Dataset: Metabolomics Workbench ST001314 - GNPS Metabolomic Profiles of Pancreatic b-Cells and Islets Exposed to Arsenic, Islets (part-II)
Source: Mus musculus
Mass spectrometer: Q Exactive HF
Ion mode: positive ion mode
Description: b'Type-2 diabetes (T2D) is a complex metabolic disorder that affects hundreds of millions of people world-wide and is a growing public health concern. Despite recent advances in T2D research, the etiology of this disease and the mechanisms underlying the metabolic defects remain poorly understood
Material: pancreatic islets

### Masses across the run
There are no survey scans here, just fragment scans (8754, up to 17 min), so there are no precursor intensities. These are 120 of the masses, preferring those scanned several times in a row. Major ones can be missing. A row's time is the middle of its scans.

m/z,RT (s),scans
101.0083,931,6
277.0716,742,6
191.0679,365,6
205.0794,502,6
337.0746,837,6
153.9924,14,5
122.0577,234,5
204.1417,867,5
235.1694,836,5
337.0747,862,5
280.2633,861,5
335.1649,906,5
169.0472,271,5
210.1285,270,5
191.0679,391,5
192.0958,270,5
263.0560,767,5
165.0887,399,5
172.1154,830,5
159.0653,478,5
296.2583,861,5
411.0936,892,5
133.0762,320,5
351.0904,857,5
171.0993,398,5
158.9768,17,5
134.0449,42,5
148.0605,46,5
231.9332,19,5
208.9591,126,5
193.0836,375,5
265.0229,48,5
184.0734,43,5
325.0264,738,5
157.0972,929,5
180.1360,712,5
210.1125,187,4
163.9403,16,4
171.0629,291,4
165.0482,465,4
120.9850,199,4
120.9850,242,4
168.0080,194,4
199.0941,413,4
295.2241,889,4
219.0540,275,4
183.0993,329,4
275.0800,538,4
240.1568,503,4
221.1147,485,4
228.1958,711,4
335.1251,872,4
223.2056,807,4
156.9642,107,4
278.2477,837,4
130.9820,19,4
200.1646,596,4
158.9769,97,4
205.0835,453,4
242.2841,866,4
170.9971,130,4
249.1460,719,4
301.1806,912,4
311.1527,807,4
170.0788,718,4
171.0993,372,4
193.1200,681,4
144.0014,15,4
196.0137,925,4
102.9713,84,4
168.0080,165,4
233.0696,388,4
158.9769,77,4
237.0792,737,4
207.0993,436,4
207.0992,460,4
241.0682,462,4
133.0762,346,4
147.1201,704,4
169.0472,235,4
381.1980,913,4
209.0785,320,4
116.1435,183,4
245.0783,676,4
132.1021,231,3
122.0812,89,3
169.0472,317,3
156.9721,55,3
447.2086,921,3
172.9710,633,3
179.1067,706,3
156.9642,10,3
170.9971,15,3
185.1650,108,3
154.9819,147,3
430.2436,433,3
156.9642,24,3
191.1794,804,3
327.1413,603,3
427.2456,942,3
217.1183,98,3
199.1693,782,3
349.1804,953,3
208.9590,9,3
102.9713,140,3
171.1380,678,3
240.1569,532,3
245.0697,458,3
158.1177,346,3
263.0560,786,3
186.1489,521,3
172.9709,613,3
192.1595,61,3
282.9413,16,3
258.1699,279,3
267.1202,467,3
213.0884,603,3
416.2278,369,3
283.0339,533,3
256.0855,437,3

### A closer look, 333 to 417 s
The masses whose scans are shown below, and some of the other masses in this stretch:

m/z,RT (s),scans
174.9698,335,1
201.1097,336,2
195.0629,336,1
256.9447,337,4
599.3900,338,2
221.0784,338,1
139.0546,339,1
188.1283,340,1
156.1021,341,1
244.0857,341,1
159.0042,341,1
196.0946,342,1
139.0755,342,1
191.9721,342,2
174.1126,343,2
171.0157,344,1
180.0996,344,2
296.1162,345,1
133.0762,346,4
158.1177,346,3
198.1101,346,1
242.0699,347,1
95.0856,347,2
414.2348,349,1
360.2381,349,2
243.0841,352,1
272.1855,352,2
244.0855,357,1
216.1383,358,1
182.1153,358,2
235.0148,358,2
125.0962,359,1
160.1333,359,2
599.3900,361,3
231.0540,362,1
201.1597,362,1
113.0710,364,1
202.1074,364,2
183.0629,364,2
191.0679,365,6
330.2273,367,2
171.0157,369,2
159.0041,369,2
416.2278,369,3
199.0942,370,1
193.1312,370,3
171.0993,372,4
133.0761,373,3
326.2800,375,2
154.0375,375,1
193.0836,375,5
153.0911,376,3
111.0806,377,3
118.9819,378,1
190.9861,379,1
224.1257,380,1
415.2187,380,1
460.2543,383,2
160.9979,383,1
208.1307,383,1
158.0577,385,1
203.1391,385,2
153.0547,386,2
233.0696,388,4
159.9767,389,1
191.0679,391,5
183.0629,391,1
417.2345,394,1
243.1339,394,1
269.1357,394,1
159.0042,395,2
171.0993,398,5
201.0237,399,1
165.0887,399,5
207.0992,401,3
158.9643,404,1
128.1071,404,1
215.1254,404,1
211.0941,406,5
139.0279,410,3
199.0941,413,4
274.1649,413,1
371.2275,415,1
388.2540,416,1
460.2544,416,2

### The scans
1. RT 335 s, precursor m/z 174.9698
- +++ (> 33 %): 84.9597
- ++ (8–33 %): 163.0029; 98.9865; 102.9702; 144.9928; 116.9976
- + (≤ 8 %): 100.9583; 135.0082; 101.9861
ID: Likely inorganic or metal-containing ion. (p = 0.80)

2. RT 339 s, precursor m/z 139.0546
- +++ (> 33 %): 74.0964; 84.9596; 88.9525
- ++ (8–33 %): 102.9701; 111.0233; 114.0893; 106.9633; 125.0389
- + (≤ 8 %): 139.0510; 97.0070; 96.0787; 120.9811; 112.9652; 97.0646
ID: Neutral losses: C2H4 to 111.0233.

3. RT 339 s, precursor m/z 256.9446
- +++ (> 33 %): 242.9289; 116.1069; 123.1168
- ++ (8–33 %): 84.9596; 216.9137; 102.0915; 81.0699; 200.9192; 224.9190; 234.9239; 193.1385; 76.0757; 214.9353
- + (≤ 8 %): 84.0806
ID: Likely inorganic or metal-containing ion. This scan alone may not settle the call. (p = 0.78)

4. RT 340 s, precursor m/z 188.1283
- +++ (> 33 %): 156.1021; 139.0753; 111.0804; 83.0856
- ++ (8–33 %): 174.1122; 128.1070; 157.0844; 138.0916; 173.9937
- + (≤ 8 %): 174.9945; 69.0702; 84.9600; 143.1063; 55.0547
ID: Ion C9H18NO3+, likely [M+H]+ of C9H17NO3; structure open. (p = 0.95).
Annotated peaks:
  55.0547 C4H7+
  69.0702 C5H9+
  83.0856 C6H11+
  111.0804 C7H11O+ (C2H7NO2 lost)
  128.1070 C7H14NO+ (C2H4O2 lost)
  138.0916 C8H12NO+
  139.0753 C8H11O2+
  143.1063 C8H15O2+ (CH3NO lost)
  156.1021 C8H14NO2+ (CH4O lost)
  174.1122 C8H16NO3+ (CH2 lost)
Structure candidates for C9H17NO3 [M+H]+, most likely first:
  27% methyl 8-amino-8-oxooctanoate, COC(=O)CCCCCCC(N)=O
  73% none of these

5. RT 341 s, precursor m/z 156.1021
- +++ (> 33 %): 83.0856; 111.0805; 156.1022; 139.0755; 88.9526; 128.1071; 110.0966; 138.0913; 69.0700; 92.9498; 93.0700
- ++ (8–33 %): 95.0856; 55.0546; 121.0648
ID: Ion formula C8H14NO2+; adduct and structure open. Possibly formed in the source. (p = 0.98).
Annotated peaks:
  55.0546 C4H7+
  69.0700 C5H9+ (C3H5NO2 lost)
  83.0856 C6H11+ (C2H3NO2 lost)
  93.0700 C7H9+ (CH5NO2 lost)
  95.0856 C7H11+ (CH3NO2 lost)
  110.0966 C7H12N+ (CH2O2 lost)
  111.0805 C7H11O+ (CH3NO lost)
  121.0648 C8H9O+ (H2O + NH3 lost)
  128.1071 C7H14NO+ (CO lost)
  138.0913 C8H12NO+ (H2O lost)
  139.0755 C8H11O2+ (NH3 lost)
  156.1022 C8H14NO2+ (precursor)

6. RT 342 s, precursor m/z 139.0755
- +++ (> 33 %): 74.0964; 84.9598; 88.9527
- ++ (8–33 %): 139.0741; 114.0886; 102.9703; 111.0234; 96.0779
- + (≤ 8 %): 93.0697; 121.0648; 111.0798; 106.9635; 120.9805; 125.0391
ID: Tentative composition C8H11O2+. Another ion of the same compound would help confirm this. Much of the strong signal is not assigned to this ion.

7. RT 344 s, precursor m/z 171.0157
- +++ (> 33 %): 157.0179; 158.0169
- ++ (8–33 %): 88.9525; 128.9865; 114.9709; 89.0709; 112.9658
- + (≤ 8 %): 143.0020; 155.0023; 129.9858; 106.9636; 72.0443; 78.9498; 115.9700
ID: Unknown.

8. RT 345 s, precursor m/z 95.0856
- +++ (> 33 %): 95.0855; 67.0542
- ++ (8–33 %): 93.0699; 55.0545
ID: Ion formula C7H11+; adduct and structure open. Possibly formed in the source. (p = 0.99).
Annotated peaks:
  55.0545 C4H7+ (C3H4 lost)
  67.0542 C5H7+ (C2H4 lost)
  95.0855 C7H11+ (precursor)

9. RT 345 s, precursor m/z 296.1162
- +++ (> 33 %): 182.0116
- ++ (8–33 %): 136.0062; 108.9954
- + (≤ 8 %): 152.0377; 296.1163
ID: Ion C11H22NO6S+, likely [M+H]+ of C11H21NO6S; structure open. (p = 0.89). Class: Carboxylic acids and derivatives.
Annotated peaks:
  108.9954 C2H5O3S+
  136.0062 C3H6NO3S+
  152.0377 C4H10NO3S+
  182.0116 C4H8NO5S+
  296.1163 C11H22NO6S+ (precursor)
Structure candidates for C11H21NO6S [M+H]+, most likely first:
  19% CCCCCC(=O)CC(NCCS(=O)(=O)O)C(=O)O (in silico)
  81% none of these

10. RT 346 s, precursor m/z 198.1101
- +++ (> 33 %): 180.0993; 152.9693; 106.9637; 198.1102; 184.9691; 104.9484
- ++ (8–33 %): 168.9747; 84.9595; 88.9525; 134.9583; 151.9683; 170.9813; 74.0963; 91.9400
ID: Neutral losses: H2O to 180.0993.

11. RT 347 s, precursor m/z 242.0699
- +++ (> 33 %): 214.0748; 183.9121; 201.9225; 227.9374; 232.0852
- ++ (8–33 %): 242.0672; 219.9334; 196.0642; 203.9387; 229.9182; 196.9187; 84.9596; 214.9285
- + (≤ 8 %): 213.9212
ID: Neutral losses: CO to 214.0748, CH2O2 to 196.0642.

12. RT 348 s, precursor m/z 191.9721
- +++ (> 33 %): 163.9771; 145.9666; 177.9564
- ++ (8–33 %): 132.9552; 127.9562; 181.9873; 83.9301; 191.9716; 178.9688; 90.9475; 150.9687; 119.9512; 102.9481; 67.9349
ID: Likely inorganic or metal-containing ion. (p = 0.80)

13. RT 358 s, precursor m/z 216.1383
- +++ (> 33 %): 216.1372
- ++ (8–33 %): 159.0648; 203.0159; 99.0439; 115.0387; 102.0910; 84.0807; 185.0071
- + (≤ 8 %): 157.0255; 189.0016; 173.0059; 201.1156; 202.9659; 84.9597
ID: No annotation.

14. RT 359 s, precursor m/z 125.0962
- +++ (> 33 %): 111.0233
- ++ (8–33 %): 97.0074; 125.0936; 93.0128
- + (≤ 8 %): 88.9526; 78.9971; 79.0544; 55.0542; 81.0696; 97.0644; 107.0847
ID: Ion formula C8H13O+; adduct and structure open. This scan alone may not settle the call. Much of the strong signal is not assigned to this ion.

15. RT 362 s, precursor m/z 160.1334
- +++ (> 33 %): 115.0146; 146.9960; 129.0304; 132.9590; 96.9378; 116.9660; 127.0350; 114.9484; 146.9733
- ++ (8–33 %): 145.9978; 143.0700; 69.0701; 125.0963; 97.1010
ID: Ion C8H18NO2+, likely [M+NH4]+ of C8H14O2; structure open. Much of the strong signal is not assigned to this ion.

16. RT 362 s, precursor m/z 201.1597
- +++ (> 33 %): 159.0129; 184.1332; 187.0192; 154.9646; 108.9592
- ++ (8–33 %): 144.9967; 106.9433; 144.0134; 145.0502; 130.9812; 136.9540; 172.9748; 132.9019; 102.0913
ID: Tentative composition C10H21N2O2+.

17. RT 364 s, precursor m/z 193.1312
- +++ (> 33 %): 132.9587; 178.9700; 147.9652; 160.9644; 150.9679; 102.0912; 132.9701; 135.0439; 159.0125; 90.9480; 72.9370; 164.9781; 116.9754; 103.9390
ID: Likely inorganic or metal-containing ion. (p = 0.80)

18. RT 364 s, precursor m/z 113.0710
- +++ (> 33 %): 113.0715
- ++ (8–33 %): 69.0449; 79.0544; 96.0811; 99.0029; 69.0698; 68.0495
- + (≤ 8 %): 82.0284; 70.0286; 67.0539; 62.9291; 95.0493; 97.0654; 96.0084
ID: Ion C5H9N2O+, likely [M+H]+ of C5H8N2O; structure open.

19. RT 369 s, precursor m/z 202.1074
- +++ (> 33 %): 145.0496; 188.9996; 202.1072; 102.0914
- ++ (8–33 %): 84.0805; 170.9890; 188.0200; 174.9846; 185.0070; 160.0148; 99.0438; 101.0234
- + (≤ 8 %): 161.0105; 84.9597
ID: Tentative composition C9H16NO4+. (p = 0.87).
Annotated peaks:
  84.0805 C5H10N+
  99.0438 C5H7O2+
  101.0234 C4H5O3+
  102.0914 C5H12NO+
  145.0496 C6H9O4+ (C3H7N lost)
  202.1072 C9H16NO4+ (precursor)

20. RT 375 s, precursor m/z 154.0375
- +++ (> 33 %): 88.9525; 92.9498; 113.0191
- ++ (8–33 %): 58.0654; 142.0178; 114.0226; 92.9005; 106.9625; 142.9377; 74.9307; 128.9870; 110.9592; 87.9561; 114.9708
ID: Unassigned.

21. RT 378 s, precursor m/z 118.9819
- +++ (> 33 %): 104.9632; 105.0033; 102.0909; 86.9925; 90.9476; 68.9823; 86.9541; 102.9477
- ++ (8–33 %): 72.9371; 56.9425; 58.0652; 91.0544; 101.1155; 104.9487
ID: Unknown.

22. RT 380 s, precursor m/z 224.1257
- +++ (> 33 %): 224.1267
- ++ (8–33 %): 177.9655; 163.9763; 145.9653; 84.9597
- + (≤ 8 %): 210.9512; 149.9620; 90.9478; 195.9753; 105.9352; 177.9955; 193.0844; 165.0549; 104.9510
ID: Likely inorganic or metal-containing ion. (p = 0.80)

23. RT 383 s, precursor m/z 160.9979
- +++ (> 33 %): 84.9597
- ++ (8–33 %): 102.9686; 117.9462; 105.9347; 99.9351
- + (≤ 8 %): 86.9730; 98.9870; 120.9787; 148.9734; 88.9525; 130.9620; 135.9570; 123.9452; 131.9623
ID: Likely inorganic or metal-containing ion. (p = 0.80)

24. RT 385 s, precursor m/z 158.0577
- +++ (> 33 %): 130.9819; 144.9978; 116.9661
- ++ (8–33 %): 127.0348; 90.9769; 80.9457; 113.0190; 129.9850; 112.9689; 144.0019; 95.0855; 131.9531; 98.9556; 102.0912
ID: Not annotated.

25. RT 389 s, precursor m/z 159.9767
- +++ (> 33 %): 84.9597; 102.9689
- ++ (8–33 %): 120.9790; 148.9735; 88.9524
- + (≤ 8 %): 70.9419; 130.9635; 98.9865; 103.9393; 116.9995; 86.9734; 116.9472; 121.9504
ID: Likely inorganic or metal-containing ion. (p = 0.80)

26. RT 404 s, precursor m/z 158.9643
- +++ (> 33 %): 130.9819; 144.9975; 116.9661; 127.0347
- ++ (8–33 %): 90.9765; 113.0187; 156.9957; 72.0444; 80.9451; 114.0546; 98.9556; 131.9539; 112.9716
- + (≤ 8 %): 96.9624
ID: Neutral losses: HCN to 131.9539.

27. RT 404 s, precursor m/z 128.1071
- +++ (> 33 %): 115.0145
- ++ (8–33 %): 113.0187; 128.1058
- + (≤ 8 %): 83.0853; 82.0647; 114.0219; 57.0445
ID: Tentative composition C7H14NO+. Much of the strong signal is not assigned to this ion.

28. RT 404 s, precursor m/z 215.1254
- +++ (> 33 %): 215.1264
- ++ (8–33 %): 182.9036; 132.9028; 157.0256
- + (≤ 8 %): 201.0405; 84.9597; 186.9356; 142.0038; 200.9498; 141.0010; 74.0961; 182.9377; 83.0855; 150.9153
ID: No annotation.

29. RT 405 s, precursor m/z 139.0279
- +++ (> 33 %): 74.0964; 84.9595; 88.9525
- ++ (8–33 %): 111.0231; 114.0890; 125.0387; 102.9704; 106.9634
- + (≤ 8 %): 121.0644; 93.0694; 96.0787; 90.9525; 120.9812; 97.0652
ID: Unknown.

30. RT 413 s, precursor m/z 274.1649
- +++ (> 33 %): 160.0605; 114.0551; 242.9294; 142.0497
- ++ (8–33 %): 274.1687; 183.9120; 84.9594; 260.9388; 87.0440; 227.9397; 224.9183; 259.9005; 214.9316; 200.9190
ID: Ion C13H24NO5+, likely [M+H]+ of C13H23NO5; structure open. (p = 0.82).
Annotated peaks:
  87.0440 C4H7O2+
  114.0551 C5H8NO2+
  142.0497 C6H8NO3+
  160.0605 C6H10NO4+

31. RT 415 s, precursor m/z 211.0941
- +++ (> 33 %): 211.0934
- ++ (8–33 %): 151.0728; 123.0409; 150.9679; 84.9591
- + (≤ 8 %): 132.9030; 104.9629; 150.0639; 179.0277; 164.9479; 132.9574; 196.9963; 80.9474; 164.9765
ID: Neutral losses: C2H4O2 to 151.0728.

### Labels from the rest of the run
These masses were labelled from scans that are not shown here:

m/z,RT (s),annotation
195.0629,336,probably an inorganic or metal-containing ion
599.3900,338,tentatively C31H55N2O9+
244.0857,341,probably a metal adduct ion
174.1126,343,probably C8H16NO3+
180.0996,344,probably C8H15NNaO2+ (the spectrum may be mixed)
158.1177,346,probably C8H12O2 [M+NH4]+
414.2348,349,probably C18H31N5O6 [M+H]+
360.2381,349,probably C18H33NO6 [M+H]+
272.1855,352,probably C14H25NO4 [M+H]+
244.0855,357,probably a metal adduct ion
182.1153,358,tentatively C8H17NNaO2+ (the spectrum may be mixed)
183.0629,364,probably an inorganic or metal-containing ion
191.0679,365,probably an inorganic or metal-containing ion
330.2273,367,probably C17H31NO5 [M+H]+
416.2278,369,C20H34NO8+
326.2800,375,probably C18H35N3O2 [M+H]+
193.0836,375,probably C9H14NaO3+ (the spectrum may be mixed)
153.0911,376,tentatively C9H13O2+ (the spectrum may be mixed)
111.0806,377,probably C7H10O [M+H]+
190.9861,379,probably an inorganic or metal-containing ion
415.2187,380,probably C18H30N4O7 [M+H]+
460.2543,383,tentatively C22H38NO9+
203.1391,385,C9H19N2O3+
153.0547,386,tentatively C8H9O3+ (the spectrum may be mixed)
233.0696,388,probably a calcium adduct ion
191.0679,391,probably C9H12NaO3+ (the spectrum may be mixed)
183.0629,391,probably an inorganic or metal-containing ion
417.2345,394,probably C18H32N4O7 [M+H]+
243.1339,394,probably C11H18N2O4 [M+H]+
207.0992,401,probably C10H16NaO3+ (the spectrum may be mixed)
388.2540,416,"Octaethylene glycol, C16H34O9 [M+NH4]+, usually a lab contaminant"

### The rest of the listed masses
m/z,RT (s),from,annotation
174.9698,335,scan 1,probably an inorganic or metal-containing ion
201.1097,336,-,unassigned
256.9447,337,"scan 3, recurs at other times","probably an inorganic or metal-containing ion (perhaps background, or a peak's tail)"
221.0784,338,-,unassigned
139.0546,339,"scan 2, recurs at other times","unassigned (perhaps background, or a peak's tail)"
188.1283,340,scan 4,probably C9H17NO3 [M+H]+
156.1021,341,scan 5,C8H14NO2+
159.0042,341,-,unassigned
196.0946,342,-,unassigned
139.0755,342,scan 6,tentatively C8H11O2+ (the spectrum may be mixed)
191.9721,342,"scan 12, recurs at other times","probably an inorganic or metal-containing ion (perhaps background, or a peak's tail)"
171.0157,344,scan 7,unassigned
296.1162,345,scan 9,probably C11H21NO6S [M+H]+
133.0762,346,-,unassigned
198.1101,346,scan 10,unassigned
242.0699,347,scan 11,unassigned
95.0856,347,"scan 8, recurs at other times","C7H11+ (perhaps background, or a peak's tail)"
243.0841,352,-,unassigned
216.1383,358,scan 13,unassigned
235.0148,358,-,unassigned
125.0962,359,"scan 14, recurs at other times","probably C8H13O+ (the spectrum may be mixed) (perhaps background, or a peak's tail)"
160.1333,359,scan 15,probably C8H14O2 [M+NH4]+ (the spectrum may be mixed)
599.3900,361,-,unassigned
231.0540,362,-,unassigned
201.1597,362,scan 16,tentatively C10H21N2O2+
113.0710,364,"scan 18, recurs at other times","probably C5H8N2O [M+H]+ (perhaps background, or a peak's tail)"
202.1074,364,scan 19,tentatively C9H16NO4+
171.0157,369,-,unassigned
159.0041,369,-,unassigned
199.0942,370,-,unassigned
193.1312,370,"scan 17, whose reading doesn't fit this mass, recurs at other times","unassigned (perhaps background, or a peak's tail)"
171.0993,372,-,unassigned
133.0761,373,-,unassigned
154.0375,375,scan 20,unassigned
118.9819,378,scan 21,unassigned
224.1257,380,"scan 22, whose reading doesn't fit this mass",unassigned
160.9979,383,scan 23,probably an inorganic or metal-containing ion
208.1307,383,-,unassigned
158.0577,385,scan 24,unassigned
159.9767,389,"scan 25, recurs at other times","probably an inorganic or metal-containing ion (perhaps background, or a peak's tail)"
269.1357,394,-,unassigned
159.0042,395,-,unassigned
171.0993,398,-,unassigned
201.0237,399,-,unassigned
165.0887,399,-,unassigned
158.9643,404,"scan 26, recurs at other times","unassigned (perhaps background, or a peak's tail)"
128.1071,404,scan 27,tentatively C7H14NO+ (the spectrum may be mixed)
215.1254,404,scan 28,unassigned
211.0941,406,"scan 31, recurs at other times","unassigned (perhaps background, or a peak's tail)"
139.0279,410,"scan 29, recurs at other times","unassigned (perhaps background, or a peak's tail)"
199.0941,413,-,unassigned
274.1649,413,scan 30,probably C13H23NO5 [M+H]+
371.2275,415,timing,"probably [M+H]+ of the molecule that gives 388.2540 (Octaethylene glycol), usually a lab contaminant"
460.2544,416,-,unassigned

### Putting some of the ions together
- At 416 s, 2 masses probably come from one molecule, Octaethylene glycol (C16H34O9), usually a lab contaminant: 388.2540 [M+NH4]+ and 371.2275 [M+H]+.